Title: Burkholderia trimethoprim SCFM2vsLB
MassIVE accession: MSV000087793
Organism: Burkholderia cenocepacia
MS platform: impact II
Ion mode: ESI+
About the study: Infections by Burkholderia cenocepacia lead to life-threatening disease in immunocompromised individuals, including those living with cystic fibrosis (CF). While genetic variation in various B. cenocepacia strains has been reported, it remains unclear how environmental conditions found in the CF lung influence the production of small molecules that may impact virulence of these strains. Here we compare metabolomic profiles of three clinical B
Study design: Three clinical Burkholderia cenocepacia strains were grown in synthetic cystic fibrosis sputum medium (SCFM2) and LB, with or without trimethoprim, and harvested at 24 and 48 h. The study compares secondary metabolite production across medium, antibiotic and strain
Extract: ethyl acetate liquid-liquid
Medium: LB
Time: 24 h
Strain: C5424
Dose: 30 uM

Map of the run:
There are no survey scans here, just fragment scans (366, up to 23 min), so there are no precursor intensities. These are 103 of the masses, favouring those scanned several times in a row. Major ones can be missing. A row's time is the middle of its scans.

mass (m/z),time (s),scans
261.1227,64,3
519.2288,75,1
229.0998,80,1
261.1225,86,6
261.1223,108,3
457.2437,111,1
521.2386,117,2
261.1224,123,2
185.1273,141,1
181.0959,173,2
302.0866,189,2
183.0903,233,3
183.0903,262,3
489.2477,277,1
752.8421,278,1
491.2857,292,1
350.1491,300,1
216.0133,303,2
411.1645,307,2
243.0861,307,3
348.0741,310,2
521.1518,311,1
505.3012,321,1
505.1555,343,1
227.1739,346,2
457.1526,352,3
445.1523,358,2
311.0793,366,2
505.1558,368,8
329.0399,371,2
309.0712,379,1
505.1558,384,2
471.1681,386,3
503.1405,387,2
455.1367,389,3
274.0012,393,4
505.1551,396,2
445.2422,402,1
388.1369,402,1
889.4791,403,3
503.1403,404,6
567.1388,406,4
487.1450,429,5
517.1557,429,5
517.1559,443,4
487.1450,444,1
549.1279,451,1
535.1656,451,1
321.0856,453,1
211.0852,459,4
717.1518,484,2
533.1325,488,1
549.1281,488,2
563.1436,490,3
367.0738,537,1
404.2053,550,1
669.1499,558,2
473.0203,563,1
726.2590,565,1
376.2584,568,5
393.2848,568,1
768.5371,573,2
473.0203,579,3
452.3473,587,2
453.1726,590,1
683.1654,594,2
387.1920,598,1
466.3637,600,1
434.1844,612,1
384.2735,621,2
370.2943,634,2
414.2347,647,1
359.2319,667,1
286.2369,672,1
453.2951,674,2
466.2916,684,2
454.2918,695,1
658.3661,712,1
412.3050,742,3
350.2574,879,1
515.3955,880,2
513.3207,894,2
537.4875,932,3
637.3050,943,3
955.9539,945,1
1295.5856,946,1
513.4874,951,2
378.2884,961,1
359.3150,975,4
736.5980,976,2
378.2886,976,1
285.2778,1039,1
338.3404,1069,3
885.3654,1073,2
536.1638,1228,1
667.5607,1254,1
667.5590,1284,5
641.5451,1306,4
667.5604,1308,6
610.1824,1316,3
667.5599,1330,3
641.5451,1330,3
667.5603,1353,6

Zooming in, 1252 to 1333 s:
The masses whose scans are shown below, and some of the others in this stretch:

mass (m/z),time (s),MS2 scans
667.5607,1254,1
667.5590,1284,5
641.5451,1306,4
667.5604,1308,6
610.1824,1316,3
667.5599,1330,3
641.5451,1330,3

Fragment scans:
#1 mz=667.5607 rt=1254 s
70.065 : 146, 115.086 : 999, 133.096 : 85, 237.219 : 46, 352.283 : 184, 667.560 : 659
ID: Tentative composition C39H75N2O6+. Likely class: Carboxylic acids and derivatives.
Peak assignments:
- 667.560 = C39H75N2O6+ (precursor)
- 352.283 = C21H38NO3+
- 237.219 = C16H29O+
- 133.096 = C5H13N2O2+
- 115.086 = C5H11N2O+
- 70.065 = C4H8N+

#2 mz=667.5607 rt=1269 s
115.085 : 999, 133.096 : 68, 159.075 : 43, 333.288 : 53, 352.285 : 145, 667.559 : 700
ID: Tentative composition C39H75N2O6+. Likely class: Carboxylic acids and derivatives.
Peak assignments:
- 667.559 = C39H75N2O6+ (precursor)
- 352.285 = C21H38NO3+
- 333.288 = C21H37N2O+
- 159.075 = C6H11N2O3+
- 133.096 = C5H13N2O2+
- 115.085 = C5H11N2O+

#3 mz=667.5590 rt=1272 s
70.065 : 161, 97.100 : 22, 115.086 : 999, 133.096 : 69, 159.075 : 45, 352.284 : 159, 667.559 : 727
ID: Tentative composition C39H75N2O6+. Likely class: Carboxylic acids and derivatives.
Peak assignments:
- 667.559 = C39H75N2O6+ (precursor)
- 352.284 = C21H38NO3+
- 159.075 = C6H11N2O3+
- 133.096 = C5H13N2O2+
- 115.086 = C5H11N2O+
- 70.065 = C4H8N+

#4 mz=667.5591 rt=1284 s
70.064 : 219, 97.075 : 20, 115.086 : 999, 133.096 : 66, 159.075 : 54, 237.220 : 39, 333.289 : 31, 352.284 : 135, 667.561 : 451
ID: Tentative composition C39H75N2O6+. Likely class: Carboxylic acids and derivatives.
Peak assignments:
- 667.561 = C39H75N2O6+ (precursor)
- 352.284 = C21H38NO3+
- 159.075 = C6H11N2O3+
- 133.096 = C5H13N2O2+
- 115.086 = C5H11N2O+
- 70.064 = C4H8N+

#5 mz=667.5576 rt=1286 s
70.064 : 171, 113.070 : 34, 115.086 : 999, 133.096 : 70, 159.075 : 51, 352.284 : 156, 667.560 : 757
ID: Tentative composition C39H75N2O6+. Likely class: Carboxylic acids and derivatives.
Peak assignments:
- 667.560 = C39H75N2O6+ (precursor)
- 352.284 = C21H38NO3+
- 159.075 = C6H11N2O3+
- 133.096 = C5H13N2O2+
- 115.086 = C5H11N2O+
- 70.064 = C4H8N+

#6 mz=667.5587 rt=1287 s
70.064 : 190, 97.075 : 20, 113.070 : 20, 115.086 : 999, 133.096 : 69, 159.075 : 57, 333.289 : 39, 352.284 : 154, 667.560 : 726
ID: Tentative composition C39H75N2O6+. Likely class: Carboxylic acids and derivatives.
Peak assignments:
- 667.560 = C39H75N2O6+ (precursor)
- 352.284 = C21H38NO3+
- 159.075 = C6H11N2O3+
- 133.096 = C5H13N2O2+
- 115.086 = C5H11N2O+
- 70.064 = C4H8N+

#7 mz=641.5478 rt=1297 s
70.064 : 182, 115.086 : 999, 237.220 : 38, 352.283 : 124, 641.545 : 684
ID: Ion C37H73N2O6+, likely [M+H]+ of C37H72N2O6; structure open. Likely class: Carboxylic acids and derivatives.
Peak assignments:
- 641.545 = C37H73N2O6+ (precursor)
- 352.283 = C21H38NO3+
- 115.086 = C5H11N2O+
- 70.064 = C4H8N+

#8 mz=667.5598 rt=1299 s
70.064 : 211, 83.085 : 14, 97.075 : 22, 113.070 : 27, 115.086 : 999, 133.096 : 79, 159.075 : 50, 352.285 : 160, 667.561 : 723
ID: Tentative composition C39H75N2O6+.
Peak assignments:
- 667.561 = C39H75N2O6+ (precursor)
- 352.285 = C21H38NO3+
- 159.075 = C6H11N2O3+
- 133.096 = C5H13N2O2+
- 115.086 = C5H11N2O+
- 70.064 = C4H8N+

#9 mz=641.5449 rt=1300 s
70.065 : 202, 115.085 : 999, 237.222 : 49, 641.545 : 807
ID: Tentative composition C37H73N2O6+. Likely class: Carboxylic acids and derivatives. This scan alone may not settle the call.
Peak assignments:
- 641.545 = C37H73N2O6+ (precursor)
- 237.222 = C16H29O+
- 115.085 = C5H11N2O+
- 70.065 = C4H8N+

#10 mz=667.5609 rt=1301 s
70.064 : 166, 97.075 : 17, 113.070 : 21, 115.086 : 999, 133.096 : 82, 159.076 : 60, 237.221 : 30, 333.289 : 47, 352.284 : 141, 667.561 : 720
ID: Tentative composition C39H75N2O6+. Likely class: Carboxylic acids and derivatives. This scan alone may not settle the call.
Peak assignments:
- 667.561 = C39H75N2O6+ (precursor)
- 352.284 = C21H38NO3+
- 333.289 = C21H37N2O+
- 159.076 = C6H11N2O3+
- 133.096 = C5H13N2O2+
- 115.086 = C5H11N2O+
- 70.064 = C4H8N+

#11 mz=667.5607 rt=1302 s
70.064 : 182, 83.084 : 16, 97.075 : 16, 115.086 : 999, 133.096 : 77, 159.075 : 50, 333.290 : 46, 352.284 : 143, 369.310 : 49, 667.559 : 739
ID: Ion C39H75N2O6+, likely [M+H]+ of C39H74N2O6; structure open. Likely class: Carboxylic acids and derivatives.
Peak assignments:
- 667.559 = C39H75N2O6+ (precursor)
- 369.310 = C21H41N2O3+
- 352.284 = C21H38NO3+
- 333.290 = C21H37N2O+
- 159.075 = C6H11N2O3+
- 133.096 = C5H13N2O2+
- 115.086 = C5H11N2O+
- 70.064 = C4H8N+
Chance of each structure for C39H74N2O6 [M+H]+:
- CCCCCCC=CCCCCCCCC(O)CC(=O)OC(CCCCCCCCCCCCC)CC(=O)NC(CCCN)C(=O)O (in silico), p=11%
- something else, p=89%

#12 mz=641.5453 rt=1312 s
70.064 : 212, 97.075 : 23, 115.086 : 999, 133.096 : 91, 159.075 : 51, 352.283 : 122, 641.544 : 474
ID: Ion C37H73N2O6+, likely [M+H]+ of C37H72N2O6; structure open. Likely class: Carboxylic acids and derivatives.
Peak assignments:
- 641.544 = C37H73N2O6+ (precursor)
- 352.283 = C21H38NO3+
- 159.075 = C6H11N2O3+
- 133.096 = C5H13N2O2+
- 115.086 = C5H11N2O+
- 70.064 = C4H8N+

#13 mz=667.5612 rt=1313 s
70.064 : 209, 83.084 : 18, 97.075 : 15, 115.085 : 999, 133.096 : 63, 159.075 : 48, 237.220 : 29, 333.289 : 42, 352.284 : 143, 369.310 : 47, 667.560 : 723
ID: Ion C39H75N2O6+, likely [M+H]+ of C39H74N2O6; structure open.
Peak assignments:
- 667.560 = C39H75N2O6+ (precursor)
- 369.310 = C21H41N2O3+
- 352.284 = C21H38NO3+
- 333.289 = C21H37N2O+
- 159.075 = C6H11N2O3+
- 133.096 = C5H13N2O2+
- 115.085 = C5H11N2O+
- 70.064 = C4H8N+
Chance of each structure for C39H74N2O6 [M+H]+:
- CCCCCCC=CCCCCCCCC(O)CC(=O)OC(CCCCCCCCCCCCC)CC(=O)NC(CCCN)C(=O)O (in silico), p=11%
- something else, p=89%

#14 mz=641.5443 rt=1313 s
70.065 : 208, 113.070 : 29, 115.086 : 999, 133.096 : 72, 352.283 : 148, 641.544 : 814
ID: Ion C37H73N2O6+, likely [M+H]+ of C37H72N2O6; structure open. Likely class: Carboxylic acids and derivatives.
Peak assignments:
- 641.544 = C37H73N2O6+ (precursor)
- 352.283 = C21H38NO3+
- 133.096 = C5H13N2O2+
- 115.086 = C5H11N2O+
- 70.065 = C4H8N+

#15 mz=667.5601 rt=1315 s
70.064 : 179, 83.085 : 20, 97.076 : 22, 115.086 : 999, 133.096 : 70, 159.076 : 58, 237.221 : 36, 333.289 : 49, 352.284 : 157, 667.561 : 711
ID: Tentative composition C39H75N2O6+. This scan alone may not settle the call.
Peak assignments:
- 667.561 = C39H75N2O6+ (precursor)
- 352.284 = C21H38NO3+
- 333.289 = C21H37N2O+
- 159.076 = C6H11N2O3+
- 133.096 = C5H13N2O2+
- 115.086 = C5H11N2O+
- 70.064 = C4H8N+

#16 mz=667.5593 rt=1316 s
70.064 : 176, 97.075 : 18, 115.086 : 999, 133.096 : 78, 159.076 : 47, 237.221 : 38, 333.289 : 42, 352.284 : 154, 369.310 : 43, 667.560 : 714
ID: Ion C39H75N2O6+, likely [M+H]+ of C39H74N2O6; structure open. Likely class: Carboxylic acids and derivatives.
Peak assignments:
- 667.560 = C39H75N2O6+ (precursor)
- 369.310 = C21H41N2O3+
- 352.284 = C21H38NO3+
- 333.289 = C21H37N2O+
- 159.076 = C6H11N2O3+
- 133.096 = C5H13N2O2+
- 115.086 = C5H11N2O+
- 70.064 = C4H8N+
Chance of each structure for C39H74N2O6 [M+H]+:
- CCCCCCC=CCCCCCCCC(O)CC(=O)OC(CCCCCCCCCCCCC)CC(=O)NC(CCCN)C(=O)O (in silico), p=11%
- something else, p=89%

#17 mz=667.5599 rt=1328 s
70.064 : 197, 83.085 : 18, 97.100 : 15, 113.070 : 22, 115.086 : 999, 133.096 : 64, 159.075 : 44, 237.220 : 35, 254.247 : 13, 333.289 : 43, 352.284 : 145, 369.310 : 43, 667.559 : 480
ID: Ion C39H75N2O6+, likely [M+H]+ of C39H74N2O6; structure open. Likely class: Carboxylic acids and derivatives.
Peak assignments:
- 667.559 = C39H75N2O6+ (precursor)
- 369.310 = C21H41N2O3+
- 352.284 = C21H38NO3+
- 333.289 = C21H37N2O+
- 159.075 = C6H11N2O3+
- 133.096 = C5H13N2O2+
- 115.086 = C5H11N2O+
- 70.064 = C4H8N+
Chance of each structure for C39H74N2O6 [M+H]+:
- CCCCCCC=CCCCCCCCC(O)CC(=O)OC(CCCCCCCCCCCCC)CC(=O)NC(CCCN)C(=O)O (in silico), p=11%
- something else, p=89%

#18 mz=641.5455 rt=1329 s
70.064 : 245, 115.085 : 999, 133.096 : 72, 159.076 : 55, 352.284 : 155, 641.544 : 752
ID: Ion C37H73N2O6+, likely [M+H]+ of C37H72N2O6; structure open. Likely class: Carboxylic acids and derivatives.
Peak assignments:
- 641.544 = C37H73N2O6+ (precursor)
- 352.284 = C21H38NO3+
- 159.076 = C6H11N2O3+
- 133.096 = C5H13N2O2+
- 115.085 = C5H11N2O+
- 70.064 = C4H8N+

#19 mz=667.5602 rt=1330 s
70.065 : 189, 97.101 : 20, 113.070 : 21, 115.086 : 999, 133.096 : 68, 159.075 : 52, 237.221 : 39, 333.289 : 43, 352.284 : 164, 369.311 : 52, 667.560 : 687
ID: Ion C39H75N2O6+, likely [M+H]+ of C39H74N2O6; structure open. Likely class: Carboxylic acids and derivatives.
Peak assignments:
- 667.560 = C39H75N2O6+ (precursor)
- 369.311 = C21H41N2O3+
- 352.284 = C21H38NO3+
- 333.289 = C21H37N2O+
- 159.075 = C6H11N2O3+
- 133.096 = C5H13N2O2+
- 115.086 = C5H11N2O+
- 70.065 = C4H8N+
Chance of each structure for C39H74N2O6 [M+H]+:
- CCCCCCC=CCCCCCCCC(O)CC(=O)OC(CCCCCCCCCCCCC)CC(=O)NC(CCCN)C(=O)O (in silico), p=11%
- something else, p=89%

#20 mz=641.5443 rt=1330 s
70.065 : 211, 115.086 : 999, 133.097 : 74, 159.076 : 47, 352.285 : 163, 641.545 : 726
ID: Ion C37H73N2O6+, likely [M+H]+ of C37H72N2O6; structure open. Likely class: Carboxylic acids and derivatives.
Peak assignments:
- 641.545 = C37H73N2O6+ (precursor)
- 352.285 = C21H38NO3+
- 159.076 = C6H11N2O3+
- 133.097 = C5H13N2O2+
- 115.086 = C5H11N2O+
- 70.065 = C4H8N+

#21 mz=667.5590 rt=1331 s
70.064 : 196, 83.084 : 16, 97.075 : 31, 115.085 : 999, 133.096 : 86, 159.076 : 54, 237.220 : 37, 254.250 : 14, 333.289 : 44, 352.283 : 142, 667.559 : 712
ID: Tentative composition C39H75N2O6+. Likely class: Carboxylic acids and derivatives.
Peak assignments:
- 667.559 = C39H75N2O6+ (precursor)
- 352.283 = C21H38NO3+
- 333.289 = C21H37N2O+
- 159.076 = C6H11N2O3+
- 133.096 = C5H13N2O2+
- 115.085 = C5H11N2O+
- 70.064 = C4H8N+

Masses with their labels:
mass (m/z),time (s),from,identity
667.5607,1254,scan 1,tentatively C39H75N2O6+
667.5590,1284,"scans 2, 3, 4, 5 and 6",tentatively C39H75N2O6+
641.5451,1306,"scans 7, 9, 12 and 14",probably C37H72N2O6 [M+H]+
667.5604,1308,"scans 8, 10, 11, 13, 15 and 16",probably C39H74N2O6 [M+H]+
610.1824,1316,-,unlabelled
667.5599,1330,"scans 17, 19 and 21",probably C39H74N2O6 [M+H]+
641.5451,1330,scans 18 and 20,probably C37H72N2O6 [M+H]+